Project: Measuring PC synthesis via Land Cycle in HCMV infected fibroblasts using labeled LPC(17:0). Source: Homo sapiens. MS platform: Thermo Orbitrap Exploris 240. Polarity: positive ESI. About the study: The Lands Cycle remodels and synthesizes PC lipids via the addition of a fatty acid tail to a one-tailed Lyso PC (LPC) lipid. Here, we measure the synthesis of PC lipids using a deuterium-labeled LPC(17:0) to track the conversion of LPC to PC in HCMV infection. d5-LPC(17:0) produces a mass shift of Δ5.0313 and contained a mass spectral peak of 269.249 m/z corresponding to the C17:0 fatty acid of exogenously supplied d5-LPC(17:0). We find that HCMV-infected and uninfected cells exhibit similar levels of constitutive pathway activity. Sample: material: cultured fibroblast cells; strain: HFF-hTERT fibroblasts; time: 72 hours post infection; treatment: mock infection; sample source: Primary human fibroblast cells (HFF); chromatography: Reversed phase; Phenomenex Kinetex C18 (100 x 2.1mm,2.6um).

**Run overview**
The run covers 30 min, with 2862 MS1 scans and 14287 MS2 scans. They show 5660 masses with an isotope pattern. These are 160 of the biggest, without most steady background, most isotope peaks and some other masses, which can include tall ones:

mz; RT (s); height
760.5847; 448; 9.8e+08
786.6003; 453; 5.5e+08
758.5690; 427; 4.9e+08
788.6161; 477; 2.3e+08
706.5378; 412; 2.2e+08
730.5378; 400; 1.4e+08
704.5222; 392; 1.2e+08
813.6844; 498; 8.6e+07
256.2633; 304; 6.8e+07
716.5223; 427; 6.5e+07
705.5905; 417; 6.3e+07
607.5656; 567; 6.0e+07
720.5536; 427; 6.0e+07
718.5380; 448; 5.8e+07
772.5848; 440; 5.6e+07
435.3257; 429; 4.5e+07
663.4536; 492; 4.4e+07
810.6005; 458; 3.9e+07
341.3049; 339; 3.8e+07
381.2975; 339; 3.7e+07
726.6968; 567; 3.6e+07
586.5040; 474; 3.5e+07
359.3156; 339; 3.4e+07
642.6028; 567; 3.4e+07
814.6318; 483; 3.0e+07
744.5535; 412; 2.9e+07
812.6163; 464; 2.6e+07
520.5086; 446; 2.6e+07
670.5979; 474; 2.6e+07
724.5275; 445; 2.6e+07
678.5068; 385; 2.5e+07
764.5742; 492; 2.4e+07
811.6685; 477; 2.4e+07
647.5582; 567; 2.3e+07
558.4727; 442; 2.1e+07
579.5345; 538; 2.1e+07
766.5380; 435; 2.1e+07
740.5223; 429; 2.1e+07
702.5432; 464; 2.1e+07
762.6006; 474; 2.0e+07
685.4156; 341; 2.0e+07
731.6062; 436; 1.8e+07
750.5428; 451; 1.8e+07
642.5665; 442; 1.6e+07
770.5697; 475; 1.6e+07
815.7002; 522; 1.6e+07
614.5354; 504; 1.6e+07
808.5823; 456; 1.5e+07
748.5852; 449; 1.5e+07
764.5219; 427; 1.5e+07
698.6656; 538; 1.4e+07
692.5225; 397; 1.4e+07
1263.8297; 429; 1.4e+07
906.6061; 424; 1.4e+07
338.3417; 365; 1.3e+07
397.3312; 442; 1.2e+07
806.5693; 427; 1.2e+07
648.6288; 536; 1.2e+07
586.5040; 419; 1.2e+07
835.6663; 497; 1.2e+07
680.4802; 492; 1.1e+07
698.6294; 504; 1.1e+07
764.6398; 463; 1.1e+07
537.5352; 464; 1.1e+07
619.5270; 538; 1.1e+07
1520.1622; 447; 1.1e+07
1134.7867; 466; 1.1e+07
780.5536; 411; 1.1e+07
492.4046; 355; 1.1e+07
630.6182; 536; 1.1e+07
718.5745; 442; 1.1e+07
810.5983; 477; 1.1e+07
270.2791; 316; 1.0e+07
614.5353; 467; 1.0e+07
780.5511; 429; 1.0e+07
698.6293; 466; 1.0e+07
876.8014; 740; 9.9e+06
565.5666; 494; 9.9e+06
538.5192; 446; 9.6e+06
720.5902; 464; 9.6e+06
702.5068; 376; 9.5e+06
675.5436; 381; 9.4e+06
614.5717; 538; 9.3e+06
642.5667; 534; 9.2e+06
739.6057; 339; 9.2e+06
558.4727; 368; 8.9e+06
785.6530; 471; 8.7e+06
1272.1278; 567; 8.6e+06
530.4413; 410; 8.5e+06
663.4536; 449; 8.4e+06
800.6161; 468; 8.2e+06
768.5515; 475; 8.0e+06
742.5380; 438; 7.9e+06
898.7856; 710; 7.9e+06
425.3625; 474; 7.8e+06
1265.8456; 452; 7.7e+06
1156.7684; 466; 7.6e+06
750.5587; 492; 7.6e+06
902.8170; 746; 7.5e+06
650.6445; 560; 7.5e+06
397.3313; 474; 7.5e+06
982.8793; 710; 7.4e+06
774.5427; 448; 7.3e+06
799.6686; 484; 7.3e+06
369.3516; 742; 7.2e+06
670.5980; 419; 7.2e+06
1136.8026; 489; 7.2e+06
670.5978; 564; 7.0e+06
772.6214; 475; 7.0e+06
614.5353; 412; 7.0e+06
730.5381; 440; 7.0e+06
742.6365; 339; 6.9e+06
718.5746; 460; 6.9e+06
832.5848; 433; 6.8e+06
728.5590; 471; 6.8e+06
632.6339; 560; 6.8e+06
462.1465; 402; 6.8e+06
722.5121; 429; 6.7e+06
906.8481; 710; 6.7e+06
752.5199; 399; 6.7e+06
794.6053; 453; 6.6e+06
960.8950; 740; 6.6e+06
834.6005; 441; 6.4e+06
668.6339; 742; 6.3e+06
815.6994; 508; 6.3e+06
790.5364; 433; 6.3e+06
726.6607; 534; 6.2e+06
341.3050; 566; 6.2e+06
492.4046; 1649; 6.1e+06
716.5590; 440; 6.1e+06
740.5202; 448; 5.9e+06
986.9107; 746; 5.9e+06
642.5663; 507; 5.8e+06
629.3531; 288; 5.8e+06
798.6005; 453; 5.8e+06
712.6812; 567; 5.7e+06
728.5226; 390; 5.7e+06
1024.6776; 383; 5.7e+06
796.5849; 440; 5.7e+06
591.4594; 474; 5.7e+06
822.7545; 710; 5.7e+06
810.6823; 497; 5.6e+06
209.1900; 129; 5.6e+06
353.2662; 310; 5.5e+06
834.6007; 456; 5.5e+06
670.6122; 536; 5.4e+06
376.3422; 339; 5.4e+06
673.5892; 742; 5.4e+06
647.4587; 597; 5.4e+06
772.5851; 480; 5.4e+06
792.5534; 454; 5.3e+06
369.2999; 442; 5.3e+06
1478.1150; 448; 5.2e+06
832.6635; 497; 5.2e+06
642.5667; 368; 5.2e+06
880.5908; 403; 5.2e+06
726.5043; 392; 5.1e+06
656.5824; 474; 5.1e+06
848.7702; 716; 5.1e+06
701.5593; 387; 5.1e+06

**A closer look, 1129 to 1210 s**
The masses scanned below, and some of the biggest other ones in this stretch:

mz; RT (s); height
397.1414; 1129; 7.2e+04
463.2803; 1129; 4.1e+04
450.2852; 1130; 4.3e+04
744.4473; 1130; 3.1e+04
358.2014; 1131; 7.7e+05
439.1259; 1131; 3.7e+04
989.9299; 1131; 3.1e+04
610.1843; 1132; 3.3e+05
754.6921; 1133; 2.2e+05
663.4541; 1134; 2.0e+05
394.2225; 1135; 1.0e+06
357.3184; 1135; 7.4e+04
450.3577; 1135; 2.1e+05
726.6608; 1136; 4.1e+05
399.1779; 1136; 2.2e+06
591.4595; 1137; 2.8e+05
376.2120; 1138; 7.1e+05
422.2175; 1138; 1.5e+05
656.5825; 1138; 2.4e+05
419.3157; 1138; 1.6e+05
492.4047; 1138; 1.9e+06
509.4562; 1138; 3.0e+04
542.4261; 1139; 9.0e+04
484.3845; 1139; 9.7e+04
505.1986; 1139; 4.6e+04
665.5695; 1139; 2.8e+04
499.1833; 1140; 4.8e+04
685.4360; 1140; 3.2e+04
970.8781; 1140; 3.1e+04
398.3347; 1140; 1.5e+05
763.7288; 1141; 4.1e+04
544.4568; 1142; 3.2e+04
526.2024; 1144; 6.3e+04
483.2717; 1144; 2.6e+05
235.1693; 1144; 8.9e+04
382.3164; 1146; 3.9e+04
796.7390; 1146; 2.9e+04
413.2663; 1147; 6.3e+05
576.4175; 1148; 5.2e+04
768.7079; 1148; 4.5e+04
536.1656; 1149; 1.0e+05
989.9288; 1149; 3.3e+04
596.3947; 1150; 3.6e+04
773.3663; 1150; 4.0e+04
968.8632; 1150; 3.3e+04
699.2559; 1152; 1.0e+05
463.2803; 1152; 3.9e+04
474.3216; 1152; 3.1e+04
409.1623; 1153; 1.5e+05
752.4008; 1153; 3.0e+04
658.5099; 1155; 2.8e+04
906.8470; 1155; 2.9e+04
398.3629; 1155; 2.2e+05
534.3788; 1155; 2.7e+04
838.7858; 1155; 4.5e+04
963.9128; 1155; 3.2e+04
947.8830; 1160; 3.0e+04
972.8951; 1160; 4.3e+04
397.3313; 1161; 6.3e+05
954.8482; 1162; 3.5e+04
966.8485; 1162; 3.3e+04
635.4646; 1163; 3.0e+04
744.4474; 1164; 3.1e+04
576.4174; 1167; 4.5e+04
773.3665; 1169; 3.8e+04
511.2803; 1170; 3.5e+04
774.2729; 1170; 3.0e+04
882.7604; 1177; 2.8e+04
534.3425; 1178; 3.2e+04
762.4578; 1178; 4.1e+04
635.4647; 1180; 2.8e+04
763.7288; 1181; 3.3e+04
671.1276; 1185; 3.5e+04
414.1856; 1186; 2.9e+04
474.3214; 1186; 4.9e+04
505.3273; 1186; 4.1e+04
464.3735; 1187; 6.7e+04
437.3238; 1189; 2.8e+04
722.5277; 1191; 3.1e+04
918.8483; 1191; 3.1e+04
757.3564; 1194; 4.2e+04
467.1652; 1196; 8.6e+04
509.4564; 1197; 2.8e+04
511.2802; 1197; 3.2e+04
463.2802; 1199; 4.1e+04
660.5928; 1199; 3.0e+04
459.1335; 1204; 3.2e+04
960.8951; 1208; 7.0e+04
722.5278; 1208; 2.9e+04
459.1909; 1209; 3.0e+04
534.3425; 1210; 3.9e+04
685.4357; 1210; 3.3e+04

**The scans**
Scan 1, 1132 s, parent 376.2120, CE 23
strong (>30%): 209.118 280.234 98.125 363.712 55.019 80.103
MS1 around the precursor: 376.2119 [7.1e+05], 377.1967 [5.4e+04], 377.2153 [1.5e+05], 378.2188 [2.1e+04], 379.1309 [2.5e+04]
Best ion formula, uncertain: C21H30NO5+. This scan alone may not settle the call. Much of the strong signal is not assigned to this ion.

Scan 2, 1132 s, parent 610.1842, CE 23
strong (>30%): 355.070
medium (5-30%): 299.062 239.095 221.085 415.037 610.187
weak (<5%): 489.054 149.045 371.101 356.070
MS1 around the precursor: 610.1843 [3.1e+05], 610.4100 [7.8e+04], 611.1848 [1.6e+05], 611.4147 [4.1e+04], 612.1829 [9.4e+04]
Reads as siloxane background ion. (p = 0.95)

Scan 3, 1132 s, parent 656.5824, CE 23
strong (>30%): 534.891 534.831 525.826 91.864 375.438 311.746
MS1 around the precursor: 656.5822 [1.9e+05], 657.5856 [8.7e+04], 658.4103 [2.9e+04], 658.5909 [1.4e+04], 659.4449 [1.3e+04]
Best ion formula, uncertain: C39H78NO6+. This scan alone may not settle the call. Much of the strong signal is not assigned to this ion.

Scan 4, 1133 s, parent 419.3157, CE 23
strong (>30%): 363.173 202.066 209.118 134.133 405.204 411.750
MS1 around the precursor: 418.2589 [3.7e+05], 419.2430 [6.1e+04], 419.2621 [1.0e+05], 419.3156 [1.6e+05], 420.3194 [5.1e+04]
Best ion formula, uncertain: C26H43O4+. This scan alone may not settle the call. Much of the strong signal is not assigned to this ion. The spectrum may be mixed.

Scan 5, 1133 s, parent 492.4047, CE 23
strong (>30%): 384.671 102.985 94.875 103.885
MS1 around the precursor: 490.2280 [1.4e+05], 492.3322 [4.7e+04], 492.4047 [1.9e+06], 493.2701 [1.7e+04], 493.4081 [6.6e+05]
Best ion formula, uncertain: C30H54NO4+. This scan alone may not settle the call. Much of the strong signal is not assigned to this ion.

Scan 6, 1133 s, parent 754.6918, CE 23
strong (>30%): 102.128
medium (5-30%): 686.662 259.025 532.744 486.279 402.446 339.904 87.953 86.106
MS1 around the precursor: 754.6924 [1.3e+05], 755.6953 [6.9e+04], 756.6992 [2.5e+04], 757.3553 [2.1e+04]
Best ion formula, uncertain: C46H92NO6+. (p = 0.86)

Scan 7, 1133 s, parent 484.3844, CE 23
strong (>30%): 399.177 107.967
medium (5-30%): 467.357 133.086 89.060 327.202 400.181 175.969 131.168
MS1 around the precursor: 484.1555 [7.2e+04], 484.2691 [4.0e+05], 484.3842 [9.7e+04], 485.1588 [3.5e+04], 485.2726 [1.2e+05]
Ion C24H54NO8+, likely [M+NH4]+ of C24H50O8; structure open. The spectrum may be mixed.

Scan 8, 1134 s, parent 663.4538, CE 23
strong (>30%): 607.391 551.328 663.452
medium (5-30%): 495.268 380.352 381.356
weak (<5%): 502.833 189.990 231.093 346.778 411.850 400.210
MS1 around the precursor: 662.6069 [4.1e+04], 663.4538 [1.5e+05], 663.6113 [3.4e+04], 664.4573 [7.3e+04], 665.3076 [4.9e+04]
[M+H]+ of C42H63O4P, probably Tris(2,4-di-tert-butylphenyl)phosphate, CC(C)(C)c1ccc(OP(=O)(Oc2ccc(C(C)(C)C)cc2C(C)(C)C)Oc2ccc(C(C)(C)C)cc2C(C)(C)C)c(C(C)(C)C)c1. (p = 0.78). Likely class: Organic phosphoric acids and derivatives.
Possible structures for C42H63O4P [M+H]+ (probability):
Tris(2,4-di-tert-butylphenyl)phosphate, CC(C)(C)c1ccc(OP(=O)(Oc2ccc(C(C)(C)C)cc2C(C)(C)C)Oc2ccc(C(C)(C)C)cc2C(C)(C)C)c(C(C)(C)C)c1: 0.78
none of these: 0.22
Peaks:
551.328 C34H48O4P+
607.391 C38H56O4P+ loss of C4H8
663.452 C42H64O4P+ (precursor)

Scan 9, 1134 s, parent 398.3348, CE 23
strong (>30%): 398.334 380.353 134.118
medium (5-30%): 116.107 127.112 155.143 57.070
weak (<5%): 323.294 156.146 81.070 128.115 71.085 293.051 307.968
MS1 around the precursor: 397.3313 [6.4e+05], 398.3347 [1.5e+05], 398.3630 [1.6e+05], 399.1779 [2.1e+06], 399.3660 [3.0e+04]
The ion is C24H45O4+. What was isolated is the M+1 isotope of that ion. The spectrum may be mixed.

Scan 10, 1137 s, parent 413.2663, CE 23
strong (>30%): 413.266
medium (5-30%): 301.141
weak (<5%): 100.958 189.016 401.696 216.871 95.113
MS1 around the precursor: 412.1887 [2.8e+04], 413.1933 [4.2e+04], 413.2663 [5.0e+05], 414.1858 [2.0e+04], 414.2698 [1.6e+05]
Tentatively Dioctyl Phthalate, CCCCCCCCOC(=O)c1ccccc1C(=O)OCCCCCCCC or a related isomer (C24H38O4, [M+Na]+). (p = 0.61). Likely class: Benzene and substituted derivatives.
Peaks:
189.016 C8H6NaO4+
301.141 C16H22NaO4+
413.266 C24H38NaO4+ (precursor)

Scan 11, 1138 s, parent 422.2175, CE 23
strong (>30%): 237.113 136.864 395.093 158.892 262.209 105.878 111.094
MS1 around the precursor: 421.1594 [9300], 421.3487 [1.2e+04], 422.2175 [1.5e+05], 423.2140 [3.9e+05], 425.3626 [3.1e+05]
Best ion formula, uncertain: C22H32NO7+. This scan alone may not settle the call. Much of the strong signal is not assigned to this ion.

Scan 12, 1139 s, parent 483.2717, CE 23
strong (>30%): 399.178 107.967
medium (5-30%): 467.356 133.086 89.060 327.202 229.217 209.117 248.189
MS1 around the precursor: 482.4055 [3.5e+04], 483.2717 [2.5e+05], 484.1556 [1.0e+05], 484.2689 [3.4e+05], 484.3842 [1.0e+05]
Not annotated.

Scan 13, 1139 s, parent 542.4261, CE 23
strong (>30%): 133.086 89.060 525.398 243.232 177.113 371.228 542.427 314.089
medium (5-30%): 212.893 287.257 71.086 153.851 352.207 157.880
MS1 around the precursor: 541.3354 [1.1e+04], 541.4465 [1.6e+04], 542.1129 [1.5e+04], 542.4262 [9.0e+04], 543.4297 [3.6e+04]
Ion C27H60NO9+, likely [M+NH4]+ of C27H56O9; structure open. (p = 0.92). Likely class: Organooxygen compounds.
Possible structures for C27H56O9 [M+NH4]+ (probability):
CCCCCCCCCCCOCCOCCOCCOCCOCCOCCOCCOCCO: 0.46
none of these: 0.54
Peaks:
71.086 C5H11+
89.060 C4H9O2+
133.086 C6H13O3+
177.113 C8H17O4+
243.232 C15H31O2+
287.257 C17H35O3+
371.228 C16H35O9+
525.398 C27H57O9+ loss of NH3
542.427 C27H60NO9+ (precursor)

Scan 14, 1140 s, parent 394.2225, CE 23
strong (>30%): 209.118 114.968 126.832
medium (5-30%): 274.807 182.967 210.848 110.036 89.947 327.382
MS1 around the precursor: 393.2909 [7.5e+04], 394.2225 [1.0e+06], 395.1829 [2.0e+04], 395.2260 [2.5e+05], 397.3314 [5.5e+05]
Best ion formula, uncertain: C21H32NO6+. This scan alone may not settle the call.

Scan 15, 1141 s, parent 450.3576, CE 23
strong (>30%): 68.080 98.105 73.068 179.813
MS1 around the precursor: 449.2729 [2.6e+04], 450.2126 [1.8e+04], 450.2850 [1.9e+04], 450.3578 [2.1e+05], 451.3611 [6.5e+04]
Best ion formula, uncertain: C27H48NO4+. Much of the strong signal is not assigned to this ion.

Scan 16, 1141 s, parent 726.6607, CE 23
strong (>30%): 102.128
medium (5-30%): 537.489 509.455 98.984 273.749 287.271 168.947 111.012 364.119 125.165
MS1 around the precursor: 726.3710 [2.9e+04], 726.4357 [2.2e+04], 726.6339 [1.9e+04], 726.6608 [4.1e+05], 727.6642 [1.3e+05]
Best ion formula, uncertain: C44H88NO6+. (p = 0.88). Likely class: Glycerolipids.
Peaks:
509.455 C32H61O4+

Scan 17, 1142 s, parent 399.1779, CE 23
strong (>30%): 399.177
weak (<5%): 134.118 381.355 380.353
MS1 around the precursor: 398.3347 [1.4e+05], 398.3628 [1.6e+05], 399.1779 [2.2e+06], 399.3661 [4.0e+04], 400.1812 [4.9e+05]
Best ion formula, uncertain: C21H28NaO6+. This ion alone may not settle the call.

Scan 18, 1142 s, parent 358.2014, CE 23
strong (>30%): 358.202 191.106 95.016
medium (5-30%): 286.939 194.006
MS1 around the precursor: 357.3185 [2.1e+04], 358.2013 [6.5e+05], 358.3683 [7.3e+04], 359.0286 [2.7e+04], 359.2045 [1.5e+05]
Best ion formula, uncertain: C21H28NO4+.

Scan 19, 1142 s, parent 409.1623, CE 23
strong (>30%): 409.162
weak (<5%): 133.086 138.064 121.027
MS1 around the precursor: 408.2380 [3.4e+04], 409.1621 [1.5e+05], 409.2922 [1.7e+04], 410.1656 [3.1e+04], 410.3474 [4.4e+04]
Best ion formula, uncertain: C22H26NaO6+. This ion alone may not settle the call.

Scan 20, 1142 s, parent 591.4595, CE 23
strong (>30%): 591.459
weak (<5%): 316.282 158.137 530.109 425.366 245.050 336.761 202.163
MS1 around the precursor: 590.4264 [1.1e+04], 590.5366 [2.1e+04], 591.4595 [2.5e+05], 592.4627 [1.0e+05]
Best ion formula, uncertain: C34H64NaO6+. This scan alone may not settle the call.

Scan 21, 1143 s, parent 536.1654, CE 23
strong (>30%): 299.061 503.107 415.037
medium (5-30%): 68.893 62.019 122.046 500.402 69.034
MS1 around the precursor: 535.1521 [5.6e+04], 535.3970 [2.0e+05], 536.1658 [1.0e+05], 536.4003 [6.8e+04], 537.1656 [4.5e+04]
Reads as siloxane background ion. This scan alone may not settle the call. (p = 0.93)

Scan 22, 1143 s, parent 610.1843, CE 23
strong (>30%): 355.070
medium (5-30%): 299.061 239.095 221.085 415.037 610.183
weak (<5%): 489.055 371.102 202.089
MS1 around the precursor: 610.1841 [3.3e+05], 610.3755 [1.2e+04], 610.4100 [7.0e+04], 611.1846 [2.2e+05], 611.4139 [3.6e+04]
Reads as siloxane background ion. (p = 0.95)

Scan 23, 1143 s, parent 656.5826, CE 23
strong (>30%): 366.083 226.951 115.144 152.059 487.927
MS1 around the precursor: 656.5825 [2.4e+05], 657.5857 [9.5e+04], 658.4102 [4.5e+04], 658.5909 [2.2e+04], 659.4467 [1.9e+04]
The ion is C39H78NO6+. This scan alone may not settle the call. Much of the strong signal is not assigned to this ion.

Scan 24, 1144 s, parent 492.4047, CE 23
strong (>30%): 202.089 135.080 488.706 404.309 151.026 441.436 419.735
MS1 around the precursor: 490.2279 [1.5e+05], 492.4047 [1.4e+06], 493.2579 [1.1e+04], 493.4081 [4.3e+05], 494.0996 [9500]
Best ion formula, uncertain: C30H54NO4+. This scan alone may not settle the call. Much of the strong signal is not assigned to this ion.

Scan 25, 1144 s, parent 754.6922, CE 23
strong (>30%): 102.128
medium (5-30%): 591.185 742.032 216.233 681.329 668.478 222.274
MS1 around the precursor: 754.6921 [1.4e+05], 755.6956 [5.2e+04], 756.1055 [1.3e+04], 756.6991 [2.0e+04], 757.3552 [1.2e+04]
Best ion formula, uncertain: C46H92NO6+. (p = 0.84).
Peaks:
216.233 C13H30NO+

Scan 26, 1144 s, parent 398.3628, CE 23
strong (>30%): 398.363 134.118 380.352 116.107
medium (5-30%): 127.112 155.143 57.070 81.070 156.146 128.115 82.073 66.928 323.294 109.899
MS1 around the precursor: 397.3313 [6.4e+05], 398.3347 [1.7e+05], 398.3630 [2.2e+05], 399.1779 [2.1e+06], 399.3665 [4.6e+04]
A weak lead: FA 18:1 amide of diisopropanolamine, C24H47NO3, [M+H]+. (p = 0.59).
Peaks:
57.070 C4H9+
81.070 C6H9+
116.107 C6H14NO+
127.112 C8H15O+
134.118 C6H16NO2+
155.143 C10H19O+
323.294 C21H39O2+ loss of C3H9NO
380.352 C24H46NO2+ loss of H2O
398.363 C24H48NO3+ (precursor)

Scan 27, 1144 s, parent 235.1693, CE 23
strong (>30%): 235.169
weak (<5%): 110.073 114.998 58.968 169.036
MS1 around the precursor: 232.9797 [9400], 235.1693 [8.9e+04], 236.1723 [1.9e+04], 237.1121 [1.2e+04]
Best ion formula, uncertain: C15H23O2+.

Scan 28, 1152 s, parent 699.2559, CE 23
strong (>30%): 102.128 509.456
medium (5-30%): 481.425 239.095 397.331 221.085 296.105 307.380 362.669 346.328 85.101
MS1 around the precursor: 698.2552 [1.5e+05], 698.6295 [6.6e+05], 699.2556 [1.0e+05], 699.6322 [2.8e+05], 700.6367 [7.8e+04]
No confident match or formula. The spectrum may be mixed.

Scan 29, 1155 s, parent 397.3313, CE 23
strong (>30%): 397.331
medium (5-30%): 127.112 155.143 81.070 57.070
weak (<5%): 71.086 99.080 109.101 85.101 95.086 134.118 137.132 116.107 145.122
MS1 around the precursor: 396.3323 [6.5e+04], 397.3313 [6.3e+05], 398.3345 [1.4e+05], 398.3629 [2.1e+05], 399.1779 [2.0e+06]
The ion is C24H45O4+. (p = 0.99). Likely class: Fatty Acyls.
Possible structures for C24H46O5 [M+H-H2O]+ (probability):
[2-(hydroxymethyl)-2-(octanoyloxymethyl)butyl] decanoate, CCCCCCCCCC(=O)OCC(CC)(CO)COC(=O)CCCCCCC: 0.18
none of these: 0.82
Peaks:
57.070 C4H9+
71.086 C5H11+
81.070 C6H9+
85.101 C6H13+
95.086 C7H11+
99.080 C6H11O+
109.101 C8H13+
127.112 C8H15O+
137.132 C10H17+
145.122 C8H17O2+
155.143 C10H19O+
397.331 C24H45O4+ (precursor)

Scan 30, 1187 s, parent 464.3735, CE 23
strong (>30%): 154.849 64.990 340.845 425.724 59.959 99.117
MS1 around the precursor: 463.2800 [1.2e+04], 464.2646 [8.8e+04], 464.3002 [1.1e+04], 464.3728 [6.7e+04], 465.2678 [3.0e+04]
Best ion formula, uncertain: C28H50NO4+. Much of the strong signal is not assigned to this ion. The spectrum may be mixed.

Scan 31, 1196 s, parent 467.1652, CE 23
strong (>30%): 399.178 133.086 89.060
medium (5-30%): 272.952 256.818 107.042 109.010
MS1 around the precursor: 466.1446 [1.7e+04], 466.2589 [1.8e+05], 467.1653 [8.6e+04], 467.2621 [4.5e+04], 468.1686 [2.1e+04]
Not annotated.

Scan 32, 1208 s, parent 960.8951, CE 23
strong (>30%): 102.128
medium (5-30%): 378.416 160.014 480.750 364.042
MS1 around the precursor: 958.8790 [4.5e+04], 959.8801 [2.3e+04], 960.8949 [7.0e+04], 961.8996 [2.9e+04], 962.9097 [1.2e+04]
Best ion formula, uncertain: C61H118NO6+. (p = 0.81)

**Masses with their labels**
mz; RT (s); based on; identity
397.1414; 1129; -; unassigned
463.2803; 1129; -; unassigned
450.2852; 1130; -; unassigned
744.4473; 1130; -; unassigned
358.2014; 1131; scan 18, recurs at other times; tentatively C21H28NO4+ (perhaps background, or a peak's tail)
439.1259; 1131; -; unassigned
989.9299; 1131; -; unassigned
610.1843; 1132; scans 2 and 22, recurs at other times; probably a siloxane background ion (perhaps background, or a peak's tail)
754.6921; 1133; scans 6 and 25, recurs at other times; tentatively C46H92NO6+ (perhaps background, or a peak's tail)
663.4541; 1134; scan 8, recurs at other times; likely Tris(2,4-di-tert-butylphenyl)phosphate, C42H63O4P [M+H]+, usually a lab contaminant (perhaps background, or a peak's tail)
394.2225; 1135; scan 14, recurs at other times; tentatively C21H32NO6+ (perhaps background, or a peak's tail)
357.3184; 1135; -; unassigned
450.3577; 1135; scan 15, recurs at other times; tentatively C27H48NO4+ (the spectrum may be mixed) (perhaps background, or a peak's tail)
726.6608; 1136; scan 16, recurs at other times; tentatively C44H88NO6+ (perhaps background, or a peak's tail)
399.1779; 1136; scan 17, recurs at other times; tentatively C21H28NaO6+ (perhaps background, or a peak's tail)
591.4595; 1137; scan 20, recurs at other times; tentatively C34H64NaO6+ (perhaps background, or a peak's tail)
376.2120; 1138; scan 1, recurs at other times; tentatively C21H30NO5+ (the spectrum may be mixed) (perhaps background, or a peak's tail)
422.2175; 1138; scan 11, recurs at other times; tentatively C22H32NO7+ (the spectrum may be mixed) (perhaps background, or a peak's tail)
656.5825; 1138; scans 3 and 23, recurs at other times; tentatively C39H78NO6+ (the spectrum may be mixed) (perhaps background, or a peak's tail)
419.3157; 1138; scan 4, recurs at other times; tentatively C26H43O4+ (the spectrum may be mixed) (perhaps background, or a peak's tail)
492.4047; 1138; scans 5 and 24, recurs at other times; tentatively C30H54NO4+ (the spectrum may be mixed) (perhaps background, or a peak's tail)
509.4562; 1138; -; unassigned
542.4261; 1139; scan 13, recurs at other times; probably C27H56O9 [M+NH4]+ (perhaps background, or a peak's tail)
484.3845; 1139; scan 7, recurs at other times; probably C24H50O8 [M+NH4]+ (the spectrum may be mixed) (perhaps background, or a peak's tail)
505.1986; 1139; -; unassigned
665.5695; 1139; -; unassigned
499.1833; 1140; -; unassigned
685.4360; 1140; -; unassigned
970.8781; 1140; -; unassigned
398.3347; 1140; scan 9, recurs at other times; perhaps an isotope peak of C24H45O4+ (perhaps background, or a peak's tail)
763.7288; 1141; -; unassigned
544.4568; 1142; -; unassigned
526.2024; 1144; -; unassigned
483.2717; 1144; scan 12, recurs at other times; unassigned (perhaps background, or a peak's tail)
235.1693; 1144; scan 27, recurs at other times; tentatively C15H23O2+ (perhaps background, or a peak's tail)
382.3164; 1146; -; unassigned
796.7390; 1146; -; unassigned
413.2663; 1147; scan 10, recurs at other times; tentatively Dioctyl Phthalate or an isomer, C24H38O4 [M+Na]+, usually a lab contaminant (perhaps background, or a peak's tail)
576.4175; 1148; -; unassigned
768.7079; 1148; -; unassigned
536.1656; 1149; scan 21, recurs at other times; probably a siloxane background ion (perhaps background, or a peak's tail)
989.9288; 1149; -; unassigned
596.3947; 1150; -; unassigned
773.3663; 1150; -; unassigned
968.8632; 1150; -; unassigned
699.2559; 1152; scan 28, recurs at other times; unassigned (perhaps background, or a peak's tail)
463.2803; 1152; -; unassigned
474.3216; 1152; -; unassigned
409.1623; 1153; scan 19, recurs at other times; tentatively C22H26NaO6+ (perhaps background, or a peak's tail)
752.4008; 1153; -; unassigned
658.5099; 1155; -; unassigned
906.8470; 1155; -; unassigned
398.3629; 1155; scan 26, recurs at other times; tentatively FA 18:1 amide of diisopropanolamine, C24H47NO3 [M+H]+, usually a lab contaminant (perhaps background, or a peak's tail)
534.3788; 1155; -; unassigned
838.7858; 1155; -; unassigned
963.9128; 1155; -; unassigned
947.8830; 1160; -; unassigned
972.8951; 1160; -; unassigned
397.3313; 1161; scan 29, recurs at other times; C24H45O4+ (perhaps background, or a peak's tail)
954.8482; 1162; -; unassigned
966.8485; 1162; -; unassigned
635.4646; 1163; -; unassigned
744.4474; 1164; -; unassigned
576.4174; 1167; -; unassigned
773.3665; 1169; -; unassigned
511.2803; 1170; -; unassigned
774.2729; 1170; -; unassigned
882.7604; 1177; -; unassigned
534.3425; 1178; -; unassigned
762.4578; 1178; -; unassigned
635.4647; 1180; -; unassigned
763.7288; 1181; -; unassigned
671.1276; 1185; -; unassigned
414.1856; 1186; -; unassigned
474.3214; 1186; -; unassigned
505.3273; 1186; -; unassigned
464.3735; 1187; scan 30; tentatively C28H50NO4+ (the spectrum may be mixed)
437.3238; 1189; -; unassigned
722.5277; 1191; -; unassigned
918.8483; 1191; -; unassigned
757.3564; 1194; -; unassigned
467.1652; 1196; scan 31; unassigned
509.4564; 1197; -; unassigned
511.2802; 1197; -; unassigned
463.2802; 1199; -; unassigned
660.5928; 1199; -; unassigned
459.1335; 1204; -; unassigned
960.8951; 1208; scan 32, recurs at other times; tentatively C61H118NO6+ (perhaps background, or a peak's tail)
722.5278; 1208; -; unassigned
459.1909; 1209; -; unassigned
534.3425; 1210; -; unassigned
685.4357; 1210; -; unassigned